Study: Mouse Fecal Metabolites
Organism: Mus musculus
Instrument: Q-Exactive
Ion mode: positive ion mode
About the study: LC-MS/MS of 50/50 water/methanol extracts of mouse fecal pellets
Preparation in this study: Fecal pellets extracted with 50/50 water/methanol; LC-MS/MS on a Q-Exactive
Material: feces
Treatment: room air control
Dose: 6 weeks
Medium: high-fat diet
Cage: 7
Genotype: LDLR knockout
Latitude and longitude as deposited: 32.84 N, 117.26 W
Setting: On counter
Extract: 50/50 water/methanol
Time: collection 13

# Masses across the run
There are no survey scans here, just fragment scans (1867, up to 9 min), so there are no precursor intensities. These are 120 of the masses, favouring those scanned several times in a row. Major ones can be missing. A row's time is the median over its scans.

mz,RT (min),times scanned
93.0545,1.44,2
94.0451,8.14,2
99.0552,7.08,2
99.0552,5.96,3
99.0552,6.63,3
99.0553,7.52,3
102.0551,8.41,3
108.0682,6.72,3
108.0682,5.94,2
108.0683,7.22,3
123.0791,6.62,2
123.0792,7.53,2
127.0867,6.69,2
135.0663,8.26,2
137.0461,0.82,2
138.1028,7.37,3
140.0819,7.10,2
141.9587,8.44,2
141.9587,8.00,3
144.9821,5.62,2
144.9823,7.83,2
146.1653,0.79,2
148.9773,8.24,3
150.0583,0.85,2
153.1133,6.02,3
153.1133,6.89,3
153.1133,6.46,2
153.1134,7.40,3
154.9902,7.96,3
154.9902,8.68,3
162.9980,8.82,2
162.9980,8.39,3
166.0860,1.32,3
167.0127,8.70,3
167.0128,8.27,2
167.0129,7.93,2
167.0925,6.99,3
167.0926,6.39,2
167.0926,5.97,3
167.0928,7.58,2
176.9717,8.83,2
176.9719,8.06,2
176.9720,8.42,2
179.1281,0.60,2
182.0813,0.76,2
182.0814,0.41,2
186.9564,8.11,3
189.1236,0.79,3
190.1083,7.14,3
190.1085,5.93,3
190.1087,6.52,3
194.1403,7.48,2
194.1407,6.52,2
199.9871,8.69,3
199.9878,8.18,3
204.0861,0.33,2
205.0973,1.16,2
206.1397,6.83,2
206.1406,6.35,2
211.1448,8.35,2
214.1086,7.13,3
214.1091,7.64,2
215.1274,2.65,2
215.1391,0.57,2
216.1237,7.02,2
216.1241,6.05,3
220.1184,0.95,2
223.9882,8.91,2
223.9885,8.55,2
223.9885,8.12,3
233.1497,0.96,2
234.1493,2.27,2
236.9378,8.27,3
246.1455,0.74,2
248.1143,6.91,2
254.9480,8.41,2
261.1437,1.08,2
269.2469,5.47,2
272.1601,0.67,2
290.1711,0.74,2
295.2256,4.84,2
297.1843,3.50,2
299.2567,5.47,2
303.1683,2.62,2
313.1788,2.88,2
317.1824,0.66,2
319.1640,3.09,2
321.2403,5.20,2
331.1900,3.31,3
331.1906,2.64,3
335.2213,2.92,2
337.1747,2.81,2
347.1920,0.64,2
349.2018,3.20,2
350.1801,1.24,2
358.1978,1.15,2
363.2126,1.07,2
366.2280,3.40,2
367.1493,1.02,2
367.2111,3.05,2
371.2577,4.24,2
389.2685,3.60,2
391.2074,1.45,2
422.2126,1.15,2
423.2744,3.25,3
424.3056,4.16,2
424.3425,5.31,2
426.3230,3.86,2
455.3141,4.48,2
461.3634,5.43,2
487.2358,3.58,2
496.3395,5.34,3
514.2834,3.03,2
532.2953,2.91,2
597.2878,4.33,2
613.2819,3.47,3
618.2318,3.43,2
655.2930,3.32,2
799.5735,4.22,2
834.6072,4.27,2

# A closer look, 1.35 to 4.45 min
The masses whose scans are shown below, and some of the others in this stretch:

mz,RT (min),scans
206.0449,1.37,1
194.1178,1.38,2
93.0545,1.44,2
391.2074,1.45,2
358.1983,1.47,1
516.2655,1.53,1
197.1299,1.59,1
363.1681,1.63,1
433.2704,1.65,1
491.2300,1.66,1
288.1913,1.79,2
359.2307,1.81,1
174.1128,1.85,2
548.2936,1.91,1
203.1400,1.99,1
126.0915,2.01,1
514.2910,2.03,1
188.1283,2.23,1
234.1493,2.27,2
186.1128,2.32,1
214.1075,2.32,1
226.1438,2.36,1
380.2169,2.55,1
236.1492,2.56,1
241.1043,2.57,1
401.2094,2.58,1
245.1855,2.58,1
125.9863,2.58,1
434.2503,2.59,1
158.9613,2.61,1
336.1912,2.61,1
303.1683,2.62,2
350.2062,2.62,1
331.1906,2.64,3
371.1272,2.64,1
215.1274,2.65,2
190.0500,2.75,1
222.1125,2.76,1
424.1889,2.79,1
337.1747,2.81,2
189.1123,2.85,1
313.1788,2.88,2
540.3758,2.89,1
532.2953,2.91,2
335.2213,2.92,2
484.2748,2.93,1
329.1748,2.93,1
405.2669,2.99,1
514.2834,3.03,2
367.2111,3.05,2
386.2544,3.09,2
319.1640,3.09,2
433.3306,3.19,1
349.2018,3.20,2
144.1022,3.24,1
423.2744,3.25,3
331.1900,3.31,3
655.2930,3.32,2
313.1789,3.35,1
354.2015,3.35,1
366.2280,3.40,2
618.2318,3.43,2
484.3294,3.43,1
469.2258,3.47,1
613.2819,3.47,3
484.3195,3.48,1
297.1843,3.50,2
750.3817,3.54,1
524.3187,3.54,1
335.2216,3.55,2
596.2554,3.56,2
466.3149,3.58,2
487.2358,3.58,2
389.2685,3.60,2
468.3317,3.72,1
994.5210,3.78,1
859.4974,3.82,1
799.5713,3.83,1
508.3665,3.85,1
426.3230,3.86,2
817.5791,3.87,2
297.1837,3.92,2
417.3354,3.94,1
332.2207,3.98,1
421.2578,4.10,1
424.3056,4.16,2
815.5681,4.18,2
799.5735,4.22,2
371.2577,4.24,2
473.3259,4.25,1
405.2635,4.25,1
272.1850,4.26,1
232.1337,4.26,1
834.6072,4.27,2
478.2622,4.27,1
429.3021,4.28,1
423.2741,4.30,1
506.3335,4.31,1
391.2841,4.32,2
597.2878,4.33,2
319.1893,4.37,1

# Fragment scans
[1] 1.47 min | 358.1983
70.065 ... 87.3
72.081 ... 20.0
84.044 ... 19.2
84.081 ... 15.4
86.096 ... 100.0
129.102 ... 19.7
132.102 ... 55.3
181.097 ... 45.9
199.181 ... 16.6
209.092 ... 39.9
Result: C16H28N3O6+; most likely C16H27N3O6 as [M+H]+. No structure assigned. Confidence 0.97. Likely class: Carboxylic acids and derivatives.
Candidates for C16H27N3O6 [M+H]+, with the chance of each: Pro-Glu-Ile, CCC(C)C(NC(=O)C(CCC(=O)O)NC(=O)C1CCCN1)C(=O)O: 0.12; Glu-Ile-Pro, CCC(C)C(NC(=O)C(N)CCC(=O)O)C(=O)N1CCCC1C(=O)O: 0.03; something else: 0.85
Fragment ions: 209.092 C10H13N2O3+; 199.181 C11H23N2O+; 181.097 C9H13N2O2+; 132.102 C6H14NO2+; 129.102 C6H13N2O+; 86.096 C5H12N+; 84.081 C5H10N+; 84.044 C4H6NO+; 72.081 C4H10N+; 70.065 C4H8N+

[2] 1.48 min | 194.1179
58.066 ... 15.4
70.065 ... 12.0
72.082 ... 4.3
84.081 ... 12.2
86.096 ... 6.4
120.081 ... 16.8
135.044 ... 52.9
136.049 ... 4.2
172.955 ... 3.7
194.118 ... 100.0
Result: Ion formula C11H16NO2+; adduct and structure open. Confidence 0.99.
Fragment ions: 194.118 C11H16NO2+ (precursor); 135.044 C8H7O2+ loss of C3H9N; 120.081 C8H10N+ loss of C3H6O2; 86.096 C5H12N+; 84.081 C5H10N+; 72.082 C4H10N+; 70.065 C4H8N+; 58.066 C3H8N+

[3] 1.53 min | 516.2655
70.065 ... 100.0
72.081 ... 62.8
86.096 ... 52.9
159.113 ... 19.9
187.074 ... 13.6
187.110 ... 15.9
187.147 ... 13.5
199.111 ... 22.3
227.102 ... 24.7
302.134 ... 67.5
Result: C22H38N5O9+; most likely C22H37N5O9 as [M+H]+. No structure assigned. Confidence 0.94. Likely class: Polypeptides.
Fragment ions: 302.134 C12H20N3O6+; 227.102 C10H15N2O4+; 199.111 C14H15O+; 187.110 C11H13N3+•; 159.113 C7H15N2O2+; 86.096 C5H12N+; 72.081 C4H10N+; 70.065 C4H8N+

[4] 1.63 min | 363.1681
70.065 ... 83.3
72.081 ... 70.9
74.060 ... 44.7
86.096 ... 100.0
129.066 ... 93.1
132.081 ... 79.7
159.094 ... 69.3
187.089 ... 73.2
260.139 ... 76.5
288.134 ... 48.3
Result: C17H23N4O5+; most likely C17H22N4O5 as [M+H]+. No structure assigned. Confidence 0.93.
Fragment ions: 288.134 C15H18N3O3+ loss of C2H5NO2; 260.139 C14H18N3O2+; 132.081 C9H10N+; 129.066 C5H9N2O2+; 86.096 C5H12N+; 74.060 C3H8NO+; 72.081 C4H10N+; 70.065 C4H8N+

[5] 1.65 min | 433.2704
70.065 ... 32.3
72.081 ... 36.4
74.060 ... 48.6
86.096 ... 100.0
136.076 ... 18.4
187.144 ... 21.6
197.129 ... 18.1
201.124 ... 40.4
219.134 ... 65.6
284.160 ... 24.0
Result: Fragments with one fitting formula: 86.096 C5H12N+, 74.060 C3H8NO+, 72.081 C4H10N+, 70.065 C4H8N+. Possible markers: 86.096 (leucine or isoleucine immonium), 70.065 (proline immonium). Formula: undetermined. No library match.

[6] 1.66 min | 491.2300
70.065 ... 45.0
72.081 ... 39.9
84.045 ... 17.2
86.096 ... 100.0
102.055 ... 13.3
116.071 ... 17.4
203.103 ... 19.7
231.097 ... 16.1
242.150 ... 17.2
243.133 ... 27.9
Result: Fragments with one fitting formula: 116.071 C5H10NO2+, 102.055 C4H8NO2+, 86.096 C5H12N+, 84.045 C4H6NO+, 72.081 C4H10N+, 70.065 C4H8N+. Possible markers: 86.096 (leucine or isoleucine immonium), 84.045 (glutamate or glutamine fragment), 70.065 (proline immonium). Formula: undetermined. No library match.

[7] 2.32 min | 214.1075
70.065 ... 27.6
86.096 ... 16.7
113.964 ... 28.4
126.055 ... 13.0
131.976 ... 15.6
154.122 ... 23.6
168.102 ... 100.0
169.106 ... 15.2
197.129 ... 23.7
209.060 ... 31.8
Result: C10H16NO4+; most likely C10H15NO4 as [M+H]+. No structure assigned. Confidence 0.88. Likely class: Carboxylic acids and derivatives.
Candidates for C10H15NO4 [M+H]+, with the chance of each: kainic acid, C=C(C)C1CNC(C(=O)O)C1CC(=O)O: 0.17; CC1(C)OC(=O)CC2C(C(=O)O)NCC21: 0.12; something else: 0.71
Fragment ions: 168.102 C9H14NO2+ loss of CH2O2; 126.055 C6H8NO2+ loss of C4H8O2; 86.096 C5H12N+; 70.065 C4H8N+

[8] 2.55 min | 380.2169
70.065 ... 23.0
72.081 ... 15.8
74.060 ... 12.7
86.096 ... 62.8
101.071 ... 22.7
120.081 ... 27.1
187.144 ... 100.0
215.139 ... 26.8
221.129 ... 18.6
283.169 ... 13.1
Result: [M+H]+ of C19H29N3O5; a weak lead is Thr-Ile-Phe, CCC(C)C(NC(=O)C(N)C(C)O)C(=O)NC(Cc1ccccc1)C(=O)O or something close to it. Confidence 0.52. Likely class: Polypeptides.
Candidates for C19H29N3O5 [M+H]+, with the chance of each: Thr-Ile-Phe, CCC(C)C(NC(=O)C(N)C(C)O)C(=O)NC(Cc1ccccc1)C(=O)O: 0.44; Thr-Leu-Phe, CC(C)CC(NC(=O)C(N)C(C)O)C(=O)NC(Cc1ccccc1)C(=O)O: 0.07; something else: 0.49
Fragment ions: 283.169 C17H21N3O+•; 221.129 C12H17N2O2+; 215.139 C10H19N2O3+; 187.144 C9H19N2O2+; 120.081 C8H10N+; 101.071 C4H9N2O+; 86.096 C5H12N+; 74.060 C3H8NO+; 72.081 C4H10N+; 70.065 C4H8N+

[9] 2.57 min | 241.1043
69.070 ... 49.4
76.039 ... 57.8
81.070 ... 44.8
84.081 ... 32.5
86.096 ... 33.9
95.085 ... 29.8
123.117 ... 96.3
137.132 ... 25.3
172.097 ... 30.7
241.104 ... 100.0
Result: Fragments with one fitting formula: 95.085 C7H11+, 86.096 C5H12N+, 84.081 C5H10N+, 81.070 C6H9+, 76.039 C2H6NO2+, 69.070 C5H9+. Possible markers: 86.096 (leucine or isoleucine immonium), 84.081 (lysine or pipecolate immonium). Formula: undetermined. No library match.

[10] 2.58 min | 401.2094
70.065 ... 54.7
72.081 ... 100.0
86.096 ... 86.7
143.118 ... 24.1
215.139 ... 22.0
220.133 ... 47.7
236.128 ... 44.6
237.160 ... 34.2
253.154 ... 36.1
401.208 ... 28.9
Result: C22H29N2O5+; most likely C22H28N2O5 as [M+H]+. No structure assigned. A better scan would help confirm this. Confidence 0.81.
Candidates for C22H28N2O5 [M+H]+, with the chance of each: O=C(CCc1ccc(O)cc1)NCCCCNC(=O)CCc1ccc(O)c(O)c1 (in silico): 0.18; something else: 0.82
Fragment ions: 401.208 C22H29N2O5+ (precursor); 253.154 C13H21N2O3+; 237.160 C13H21N2O2+; 236.128 C13H18NO3+; 220.133 C13H18NO2+; 215.139 C10H19N2O3+; 143.118 C7H15N2O+; 86.096 C5H12N+; 72.081 C4H10N+; 70.065 C4H8N+

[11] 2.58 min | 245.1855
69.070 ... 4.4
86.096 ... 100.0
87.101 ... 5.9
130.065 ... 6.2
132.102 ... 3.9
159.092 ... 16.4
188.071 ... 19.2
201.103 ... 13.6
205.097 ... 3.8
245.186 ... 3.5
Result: C12H25N2O3+; most likely C12H24N2O3 as [M+H]+. No structure assigned. Confidence 0.99. Likely class: Carboxylic acids and derivatives.
Fragment ions: 245.186 C12H25N2O3+ (precursor); 130.065 C9H8N+; 86.096 C5H12N+; 69.070 C5H9+

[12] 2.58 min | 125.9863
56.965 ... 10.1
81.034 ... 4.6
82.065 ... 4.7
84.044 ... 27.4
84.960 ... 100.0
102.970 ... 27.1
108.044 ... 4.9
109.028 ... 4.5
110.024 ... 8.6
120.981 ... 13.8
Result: Probably not a sample metabolite as such: calcium adduct ion, CaC3H4NO2+. Confidence 0.65.

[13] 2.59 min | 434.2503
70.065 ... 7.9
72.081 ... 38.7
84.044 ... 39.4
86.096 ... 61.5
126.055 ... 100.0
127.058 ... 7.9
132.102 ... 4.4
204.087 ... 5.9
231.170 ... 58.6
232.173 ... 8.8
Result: C19H36N3O8+; most likely C19H35N3O8 as [M+H]+. No structure assigned. Confidence 0.88.
Fragment ions: 231.170 C11H23N2O3+; 204.087 C8H14NO5+; 132.102 C6H14NO2+; 126.055 C6H8NO2+; 86.096 C5H12N+; 84.044 C4H6NO+; 72.081 C4H10N+; 70.065 C4H8N+

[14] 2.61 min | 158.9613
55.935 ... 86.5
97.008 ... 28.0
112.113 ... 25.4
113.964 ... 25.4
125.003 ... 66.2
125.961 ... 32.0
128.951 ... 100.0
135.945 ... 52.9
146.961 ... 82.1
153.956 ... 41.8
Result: Likely salt cluster ion. Confidence 0.80.

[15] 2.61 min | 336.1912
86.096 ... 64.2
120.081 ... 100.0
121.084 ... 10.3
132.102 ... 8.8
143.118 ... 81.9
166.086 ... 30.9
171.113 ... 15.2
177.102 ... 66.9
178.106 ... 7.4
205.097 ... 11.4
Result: [M+H]+ of C17H25N3O4; a weak lead is Gly-Leu-Phe, CC(C)CC(NC(=O)CN)C(=O)NC(Cc1ccccc1)C(=O)O or something close to it. Confidence 0.52. Likely class: Carboxylic acids and derivatives.
Candidates for C17H25N3O4 [M+H]+, with the chance of each: Gly-Leu-Phe, CC(C)CC(NC(=O)CN)C(=O)NC(Cc1ccccc1)C(=O)O: 0.29; Gly-Phe-Leu, CC(C)CC(NC(=O)C(Cc1ccccc1)NC(=O)CN)C(=O)O: 0.05; Gly-Phe-Ile, CCC(C)C(NC(=O)C(Cc1ccccc1)NC(=O)CN)C(=O)O: 0.05; Gly-Ile-Phe, CCC(C)C(NC(=O)CN)C(=O)NC(Cc1ccccc1)C(=O)O: 0.05; something else: 0.56
Fragment ions: 205.097 C11H13N2O2+; 177.102 C10H13N2O+; 171.113 C8H15N2O2+; 166.086 C9H12NO2+; 143.118 C7H15N2O+; 132.102 C6H14NO2+; 120.081 C8H10N+; 86.096 C5H12N+

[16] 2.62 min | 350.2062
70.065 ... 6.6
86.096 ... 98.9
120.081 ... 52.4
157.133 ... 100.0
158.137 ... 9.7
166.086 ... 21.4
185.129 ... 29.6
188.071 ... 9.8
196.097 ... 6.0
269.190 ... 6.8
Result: C18H28N3O4+; most likely C18H27N3O4 as [M+H]+. No structure assigned. Confidence 0.98. Likely class: Polypeptides.
Candidates for C18H27N3O4 [M+H]+, with the chance of each: Ala-Ile-Phe, CCC(C)C(NC(=O)C(C)N)C(=O)NC(Cc1ccccc1)C(=O)O: 0.08; Leu-Ala-Phe, CC(C)CC(N)C(=O)NC(C)C(=O)NC(Cc1ccccc1)C(=O)O: 0.05; something else: 0.87
Fragment ions: 196.097 C10H14NO3+; 188.071 C11H10NO2+; 185.129 C9H17N2O2+; 166.086 C9H12NO2+; 157.133 C8H17N2O+; 120.081 C8H10N+; 86.096 C5H12N+; 70.065 C4H8N+

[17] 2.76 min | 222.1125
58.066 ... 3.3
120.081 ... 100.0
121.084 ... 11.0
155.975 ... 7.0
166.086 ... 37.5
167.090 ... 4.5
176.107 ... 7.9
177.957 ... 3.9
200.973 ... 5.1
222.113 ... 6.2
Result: [M+H]+ of C12H15NO3; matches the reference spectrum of c1ccccc1CC(NC(=O)CC)C(=O)O.
Fragment ions: 222.113 C12H16NO3+ (precursor); 176.107 C11H14NO+ loss of CH2O2; 166.086 C9H12NO2+ (*NC(Cc1ccccc1)C(=O)O); 120.081 C8H10N+ phenylalanine immonium; 58.066 C3H8N+

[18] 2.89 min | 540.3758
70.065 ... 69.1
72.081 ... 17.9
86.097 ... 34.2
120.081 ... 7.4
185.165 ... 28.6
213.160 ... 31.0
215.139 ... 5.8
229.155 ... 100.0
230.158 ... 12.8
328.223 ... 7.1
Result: C27H50N5O6+; most likely C27H49N5O6 as [M+H]+. No structure assigned. Confidence 0.99.
Fragment ions: 328.223 C16H30N3O4+; 229.155 C11H21N2O3+; 215.139 C10H19N2O3+; 213.160 C11H21N2O2+; 185.165 C10H21N2O+; 120.081 C8H10N+; 86.097 C5H12N+; 72.081 C4H10N+; 70.065 C4H8N+

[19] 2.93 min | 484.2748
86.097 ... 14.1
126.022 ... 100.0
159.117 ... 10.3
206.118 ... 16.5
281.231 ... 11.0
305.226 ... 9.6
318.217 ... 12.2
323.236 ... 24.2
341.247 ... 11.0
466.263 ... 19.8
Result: C25H42NO6S+; most likely C25H41NO6S as [M+H]+. No structure assigned. Confidence 0.80. Likely class: Steroids and steroid derivatives.
Fragment ions: 466.263 C25H40NO5S+ loss of H2O; 341.247 C23H33O2+; 323.236 C23H31O+; 318.217 C20H30O3+•; 305.226 C23H29+; 281.231 C18H33S+; 206.118 C12H16NO2+; 159.117 C12H15+; 126.022 C2H8NO3S+; 86.097 C5H12N+

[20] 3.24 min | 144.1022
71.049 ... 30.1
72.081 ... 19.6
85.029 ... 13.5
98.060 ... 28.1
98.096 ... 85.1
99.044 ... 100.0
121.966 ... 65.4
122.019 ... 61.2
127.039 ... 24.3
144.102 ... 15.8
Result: Ion formula C7H14NO2+; adduct and structure open. Confidence 0.94. Likely class: Carboxylic acids and derivatives.
Fragment ions: 144.102 C7H14NO2+ (precursor); 99.044 C5H7O2+ loss of C2H7N; 98.096 C6H12N+ loss of CH2O2; 98.060 C5H8NO+ loss of C2H6O; 85.029 C4H5O2+ loss of C3H9N; 72.081 C4H10N+ loss of C3H4O2; 71.049 C4H7O+ loss of C3H7NO

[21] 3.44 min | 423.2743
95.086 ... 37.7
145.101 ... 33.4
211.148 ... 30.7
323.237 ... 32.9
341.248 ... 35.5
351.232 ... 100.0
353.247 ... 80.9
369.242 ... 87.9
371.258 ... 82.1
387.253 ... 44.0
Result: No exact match. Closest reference: a known compound, CC(CCC(=O)O)C1CCC2C3C(=O)C(O)C4CC(O)CCC4(C)C3CCC12C ([M+H]+ 407.2792), shifted by +15.9949 (+O). Ion C24H39O6+, neutral C24H38O6. The formula is firmer than the structure.
Fragment ions: 387.253 C24H35O4+ loss of 2 H2O; 369.242 C24H33O3+ loss of 3 H2O; 351.232 C24H31O2+; 341.248 C23H33O2+; 323.237 C23H31O+; 211.148 C16H19+; 145.101 C11H13+; 95.086 C7H11+

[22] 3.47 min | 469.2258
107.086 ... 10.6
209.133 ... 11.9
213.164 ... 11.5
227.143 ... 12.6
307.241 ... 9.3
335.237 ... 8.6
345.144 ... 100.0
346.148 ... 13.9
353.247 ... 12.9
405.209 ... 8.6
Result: Fragments with one fitting formula: 107.086 C8H11+. Formula: undetermined. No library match.

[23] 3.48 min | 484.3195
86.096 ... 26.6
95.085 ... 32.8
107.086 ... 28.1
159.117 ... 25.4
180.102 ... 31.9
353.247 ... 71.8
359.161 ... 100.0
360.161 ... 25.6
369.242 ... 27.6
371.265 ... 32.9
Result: Fragments with one fitting formula: 159.117 C12H15+, 107.086 C8H11+, 95.085 C7H11+, 86.096 C5H12N+. Possible markers: 86.096 (leucine or isoleucine immonium). Formula: undetermined. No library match.

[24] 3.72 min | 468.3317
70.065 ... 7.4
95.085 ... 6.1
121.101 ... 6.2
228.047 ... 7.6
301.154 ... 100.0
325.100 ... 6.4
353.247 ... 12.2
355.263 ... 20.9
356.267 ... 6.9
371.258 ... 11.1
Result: Best ion formula, uncertain: C26H46NO6+. Confidence 0.54.
Fragment ions: 371.258 C24H35O3+; 355.263 C24H35O2+; 353.247 C24H33O2+; 301.154 C14H23NO6+•; 121.101 C9H13+; 95.085 C7H11+

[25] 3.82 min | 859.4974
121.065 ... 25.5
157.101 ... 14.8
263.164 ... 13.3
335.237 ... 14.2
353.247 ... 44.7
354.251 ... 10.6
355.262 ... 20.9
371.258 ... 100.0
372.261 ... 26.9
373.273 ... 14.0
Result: Fragments with one fitting formula: 157.101 C12H13+. Formula: undetermined. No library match.

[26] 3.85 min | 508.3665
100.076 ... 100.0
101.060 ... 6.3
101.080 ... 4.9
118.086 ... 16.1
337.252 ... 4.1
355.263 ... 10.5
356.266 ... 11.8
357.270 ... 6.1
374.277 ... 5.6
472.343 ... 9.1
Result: C29H50NO6+; most likely C29H49NO6 as [M+H]+. No structure assigned. Confidence 0.93. Likely class: Steroids and steroid derivatives.
Fragment ions: 472.343 C29H46NO4+ loss of 2 H2O; 118.086 C5H12NO2+; 101.060 C5H9O2+; 100.076 C5H10NO+

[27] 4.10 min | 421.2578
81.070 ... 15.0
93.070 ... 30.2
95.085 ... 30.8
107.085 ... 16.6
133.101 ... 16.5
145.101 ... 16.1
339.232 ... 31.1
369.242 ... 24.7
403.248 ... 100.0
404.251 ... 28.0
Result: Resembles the [M+H]+ spectrum of Digitoxigenin (CC12CCC(O)CC1CCC1C2CCC2(C)C(C3=CC(=O)OC3)CCC12O, m/z 375.2530); the precursor differs by +CH2O2. Likely C24H36O6, observed as [M+H]+. Treat the relationship as a lead only.
Fragment ions: 403.248 C24H35O5+ loss of H2O; 339.232 C23H31O2+; 145.101 C11H13+; 133.101 C10H13+; 107.085 C8H11+; 95.085 C7H11+; 93.070 C7H9+; 81.070 C6H9+

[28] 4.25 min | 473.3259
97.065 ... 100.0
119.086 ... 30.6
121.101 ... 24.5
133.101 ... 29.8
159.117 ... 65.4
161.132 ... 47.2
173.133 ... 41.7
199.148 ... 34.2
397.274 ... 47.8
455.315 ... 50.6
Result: Ion formula C29H45O5+; adduct and structure open. Confidence 1.00.
Fragment ions: 455.315 C29H43O4+ loss of H2O; 397.274 C26H37O3+ loss of C3H8O2; 199.148 C15H19+; 173.133 C13H17+; 161.132 C12H17+; 159.117 C12H15+; 133.101 C10H13+; 121.101 C9H13+; 119.086 C9H11+; 97.065 C6H9O+

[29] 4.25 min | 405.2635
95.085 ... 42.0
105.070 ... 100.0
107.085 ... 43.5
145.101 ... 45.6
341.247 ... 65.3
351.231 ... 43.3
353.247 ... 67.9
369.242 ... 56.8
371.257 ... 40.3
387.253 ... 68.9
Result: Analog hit: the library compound | COC(=O)CCC(C)C1CCC2C3C(=O)C(O)C4CC(O)CCC4(C)C3CCC12C | [M+H]+ | delta -16.0313 | -CH4. Likely C24H36O5, observed as [M+H]+. The link is tentative.
Fragment ions: 387.253 C24H35O4+ loss of H2O; 369.242 C24H33O3+ loss of 2 H2O; 351.231 C24H31O2+ loss of 3 H2O; 341.247 C23H33O2+ loss of CH2O2 + H2O; 145.101 C11H13+; 107.085 C8H11+; 105.070 C8H9+; 95.085 C7H11+

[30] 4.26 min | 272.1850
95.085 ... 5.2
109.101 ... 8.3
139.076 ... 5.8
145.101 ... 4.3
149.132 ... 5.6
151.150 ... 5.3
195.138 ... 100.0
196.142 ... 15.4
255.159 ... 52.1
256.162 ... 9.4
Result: Ion formula C14H26NO4+; adduct and structure open. Confidence 0.97.
Fragment ions: 255.159 C14H23O4+ loss of NH3; 195.138 C12H19O2+ loss of C2H7NO2; 149.132 C11H17+; 145.101 C11H13+; 139.076 C8H11O2+; 109.101 C8H13+; 95.085 C7H11+

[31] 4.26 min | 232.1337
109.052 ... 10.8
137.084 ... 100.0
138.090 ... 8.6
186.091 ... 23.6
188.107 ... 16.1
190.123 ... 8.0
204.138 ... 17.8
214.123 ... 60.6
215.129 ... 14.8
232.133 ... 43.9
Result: C14H18NO2+; most likely C14H17NO2 as [M+H]+. No structure assigned. Confidence 0.93.
Candidates for C14H17NO2 [M+H]+, with the chance of each: 3-(4-ethoxyanilino)cyclohex-2-en-1-one, CCOc1ccc(NC2=CC(=O)CCC2)cc1: 0.10; something else: 0.90
Fragment ions: 232.133 C14H18NO2+ (precursor); 214.123 C14H16NO+ loss of H2O; 204.138 C13H18NO+ loss of CO; 190.123 C12H16NO+ loss of C2H2O; 188.107 C12H14NO+ loss of C2H4O; 186.091 C12H12NO+ loss of C2H6O; 137.084 C8H11NO+•; 109.052 C6H7NO+•

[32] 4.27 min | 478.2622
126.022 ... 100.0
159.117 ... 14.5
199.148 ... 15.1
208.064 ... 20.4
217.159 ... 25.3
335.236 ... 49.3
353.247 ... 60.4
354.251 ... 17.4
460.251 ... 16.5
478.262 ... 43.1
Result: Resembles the [M+H-2H2O]+ spectrum of taurohyocholic acid (CC(CCC(=O)NCCS(=O)(=O)O)C1CCC2C3C(O)C(O)C4CC(O)CCC4(C)C3CCC12C, m/z 480.2778); the precursor differs by -H2. That gives C26H40NO5S+. The link is tentative.
Fragment ions: 478.262 C26H40NO5S+ (precursor); 460.251 C26H38NO4S+ loss of H2O; 353.247 C24H33O2+; 335.236 C24H31O+; 208.064 C7H14NO4S+; 199.148 C15H19+; 159.117 C12H15+; 126.022 C2H8NO3S+

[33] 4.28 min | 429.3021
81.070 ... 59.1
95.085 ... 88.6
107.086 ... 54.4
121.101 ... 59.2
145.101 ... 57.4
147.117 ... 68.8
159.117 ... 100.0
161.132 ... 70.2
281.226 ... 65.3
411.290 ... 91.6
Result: Ion formula C27H41O4+; adduct and structure open. Confidence 1.00. Likely class: Steroids and steroid derivatives.
Fragment ions: 411.290 C27H39O3+ loss of H2O; 281.226 C21H29+; 161.132 C12H17+; 159.117 C12H15+; 147.117 C11H15+; 145.101 C11H13+; 121.101 C9H13+; 107.086 C8H11+; 95.085 C7H11+; 81.070 C6H9+

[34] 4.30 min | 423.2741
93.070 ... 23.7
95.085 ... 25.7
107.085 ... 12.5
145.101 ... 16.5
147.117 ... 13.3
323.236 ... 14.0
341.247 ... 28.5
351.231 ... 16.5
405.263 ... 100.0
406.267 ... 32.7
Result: C24H39O6+; most likely C24H38O6 as [M+H]+. No structure assigned. Confidence 0.95.
Fragment ions: 405.263 C24H37O5+ loss of H2O; 351.231 C24H31O2+; 341.247 C23H33O2+; 323.236 C23H31O+; 147.117 C11H15+; 145.101 C11H13+; 107.085 C8H11+; 95.085 C7H11+; 93.070 C7H9+

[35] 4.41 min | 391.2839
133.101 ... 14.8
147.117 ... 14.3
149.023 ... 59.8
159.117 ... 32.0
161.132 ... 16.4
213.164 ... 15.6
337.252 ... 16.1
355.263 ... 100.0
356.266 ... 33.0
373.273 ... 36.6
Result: Ion formula C24H39O4+; adduct and structure open. Confidence 1.00. Likely class: Steroids and steroid derivatives.
Fragment ions: 373.273 C24H37O3+ loss of H2O; 355.263 C24H35O2+ loss of 2 H2O; 337.252 C24H33O+ loss of 3 H2O; 213.164 C16H21+; 161.132 C12H17+; 159.117 C12H15+; 149.023 C8H5O3+; 147.117 C11H15+; 133.101 C10H13+

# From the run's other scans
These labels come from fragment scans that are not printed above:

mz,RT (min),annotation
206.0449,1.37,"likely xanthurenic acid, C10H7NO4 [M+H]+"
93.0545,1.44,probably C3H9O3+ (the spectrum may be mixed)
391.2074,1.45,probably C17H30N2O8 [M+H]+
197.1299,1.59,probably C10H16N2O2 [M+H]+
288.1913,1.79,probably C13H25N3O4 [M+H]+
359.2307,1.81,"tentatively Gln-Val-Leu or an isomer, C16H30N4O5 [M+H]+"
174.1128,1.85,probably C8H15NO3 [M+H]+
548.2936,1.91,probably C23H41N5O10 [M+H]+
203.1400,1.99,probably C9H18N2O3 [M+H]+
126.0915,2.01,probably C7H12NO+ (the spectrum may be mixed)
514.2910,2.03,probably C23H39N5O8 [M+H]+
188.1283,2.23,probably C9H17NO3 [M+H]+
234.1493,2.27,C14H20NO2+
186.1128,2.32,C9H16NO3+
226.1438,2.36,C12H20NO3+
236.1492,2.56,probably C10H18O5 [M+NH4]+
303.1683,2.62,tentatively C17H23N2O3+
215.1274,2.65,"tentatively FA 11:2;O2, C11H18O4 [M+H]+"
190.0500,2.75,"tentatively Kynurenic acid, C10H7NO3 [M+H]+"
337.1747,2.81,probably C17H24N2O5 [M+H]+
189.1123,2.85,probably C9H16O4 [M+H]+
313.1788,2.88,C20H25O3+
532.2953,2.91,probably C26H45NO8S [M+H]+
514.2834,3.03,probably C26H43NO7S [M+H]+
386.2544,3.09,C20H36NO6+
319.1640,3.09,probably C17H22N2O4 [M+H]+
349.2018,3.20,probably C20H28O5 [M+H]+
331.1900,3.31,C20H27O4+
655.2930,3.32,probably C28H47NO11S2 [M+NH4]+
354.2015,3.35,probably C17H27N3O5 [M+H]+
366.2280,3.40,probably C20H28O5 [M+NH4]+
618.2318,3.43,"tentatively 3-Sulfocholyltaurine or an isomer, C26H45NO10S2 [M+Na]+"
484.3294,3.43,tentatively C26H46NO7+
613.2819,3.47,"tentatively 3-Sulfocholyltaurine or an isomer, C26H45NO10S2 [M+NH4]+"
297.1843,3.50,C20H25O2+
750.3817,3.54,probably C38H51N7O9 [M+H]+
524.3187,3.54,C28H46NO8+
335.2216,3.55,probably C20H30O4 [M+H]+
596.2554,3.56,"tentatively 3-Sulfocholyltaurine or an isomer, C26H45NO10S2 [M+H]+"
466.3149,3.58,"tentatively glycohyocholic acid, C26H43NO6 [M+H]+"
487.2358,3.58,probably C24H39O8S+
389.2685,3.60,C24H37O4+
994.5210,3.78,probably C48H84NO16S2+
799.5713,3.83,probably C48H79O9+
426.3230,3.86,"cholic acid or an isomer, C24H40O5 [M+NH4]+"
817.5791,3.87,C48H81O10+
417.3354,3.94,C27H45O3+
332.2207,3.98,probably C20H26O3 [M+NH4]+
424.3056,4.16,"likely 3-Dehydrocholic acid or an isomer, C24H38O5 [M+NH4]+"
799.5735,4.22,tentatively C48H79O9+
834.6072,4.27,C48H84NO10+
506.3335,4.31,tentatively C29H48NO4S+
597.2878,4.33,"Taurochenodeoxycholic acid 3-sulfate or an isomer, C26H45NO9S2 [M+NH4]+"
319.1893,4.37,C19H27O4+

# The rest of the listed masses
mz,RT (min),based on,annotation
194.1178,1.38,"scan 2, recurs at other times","C11H16NO2+ (perhaps background, or a peak's tail)"
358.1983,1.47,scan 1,probably C16H27N3O6 [M+H]+
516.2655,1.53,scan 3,probably C22H37N5O9 [M+H]+
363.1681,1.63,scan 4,probably C17H22N4O5 [M+H]+
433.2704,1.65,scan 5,unlabelled
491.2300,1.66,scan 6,unlabelled
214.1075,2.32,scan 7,probably C10H15NO4 [M+H]+
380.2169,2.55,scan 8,"tentatively Thr-Ile-Phe or an isomer, C19H29N3O5 [M+H]+"
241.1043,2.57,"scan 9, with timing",probably [M+Na]+ of the molecule that gives 236.1492 (C10H18O5)
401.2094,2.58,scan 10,probably C22H28N2O5 [M+H]+
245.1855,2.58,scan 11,probably C12H24N2O3 [M+H]+
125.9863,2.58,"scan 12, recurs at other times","probably a calcium adduct ion (perhaps background, or a peak's tail)"
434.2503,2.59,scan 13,probably C19H35N3O8 [M+H]+
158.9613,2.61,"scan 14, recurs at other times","probably a salt cluster ion (perhaps background, or a peak's tail)"
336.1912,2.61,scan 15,"tentatively Gly-Leu-Phe or an isomer, C17H25N3O4 [M+H]+"
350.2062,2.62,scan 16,probably C18H27N3O4 [M+H]+
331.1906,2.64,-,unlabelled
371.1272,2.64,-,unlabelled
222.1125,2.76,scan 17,"putatively CCC(=O)NC(Cc1ccccc1)C(=O)O, C12H15NO3 [M+H]+"
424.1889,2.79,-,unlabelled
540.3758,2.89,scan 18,probably C27H49N5O6 [M+H]+
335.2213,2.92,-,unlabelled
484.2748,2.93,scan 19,probably C25H41NO6S [M+H]+
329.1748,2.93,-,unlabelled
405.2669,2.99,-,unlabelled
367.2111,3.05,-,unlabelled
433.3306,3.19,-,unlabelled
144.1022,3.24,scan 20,C7H14NO2+
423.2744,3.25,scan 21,probably C24H38O6 [M+H]+
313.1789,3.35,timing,probably [M+H-2H2O]+ of the molecule that gives 366.2280 (C20H28O5)
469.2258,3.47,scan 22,unlabelled
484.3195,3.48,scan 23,unlabelled
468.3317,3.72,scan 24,tentatively C26H46NO6+
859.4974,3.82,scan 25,unlabelled
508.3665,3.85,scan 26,probably C29H49NO6 [M+H]+
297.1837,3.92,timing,probably [M+H-H2O]+ of the molecule that gives 332.2207 (C20H26O3)
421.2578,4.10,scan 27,probably C24H36O6 [M+H]+
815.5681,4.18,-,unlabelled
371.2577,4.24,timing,probably [M+H-2H2O]+ of the molecule that gives 424.3056 (likely 3-Dehydrocholic acid or an isomer)
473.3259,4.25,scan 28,C29H45O5+
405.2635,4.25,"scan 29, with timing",probably [M+H-H2O]+ of the molecule that gives 423.2741 (C24H38O6)
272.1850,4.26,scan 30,C14H26NO4+
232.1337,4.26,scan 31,probably C14H17NO2 [M+H]+
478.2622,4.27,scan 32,C26H40NO5S+
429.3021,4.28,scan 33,C27H41O4+
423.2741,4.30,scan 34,probably C24H38O6 [M+H]+
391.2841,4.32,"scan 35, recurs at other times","C24H39O4+ (perhaps background, or a peak's tail)"

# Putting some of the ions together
- At 2.56 min, 2 masses probably come from one molecule, C10H18O5: 236.1492 [M+NH4]+ and 241.1043 [M+Na]+.
- At 3.40 min, 2 masses probably come from one molecule, C20H28O5: 366.2280 [M+NH4]+ and 313.1789 [M+H-2H2O]+.
- At 3.98 min, 2 masses probably come from one molecule, C20H26O3: 332.2207 [M+NH4]+ and 297.1837 [M+H-H2O]+.
- At 4.16 min, 2 masses probably come from one molecule, likely 3-Dehydrocholic acid or an isomer (C24H38O5): 424.3056 [M+NH4]+ and 371.2577 [M+H-2H2O]+.
- At 4.30 min, 2 masses probably come from one molecule, C24H38O6: 423.2741 [M+H]+ and 405.2635 [M+H-H2O]+.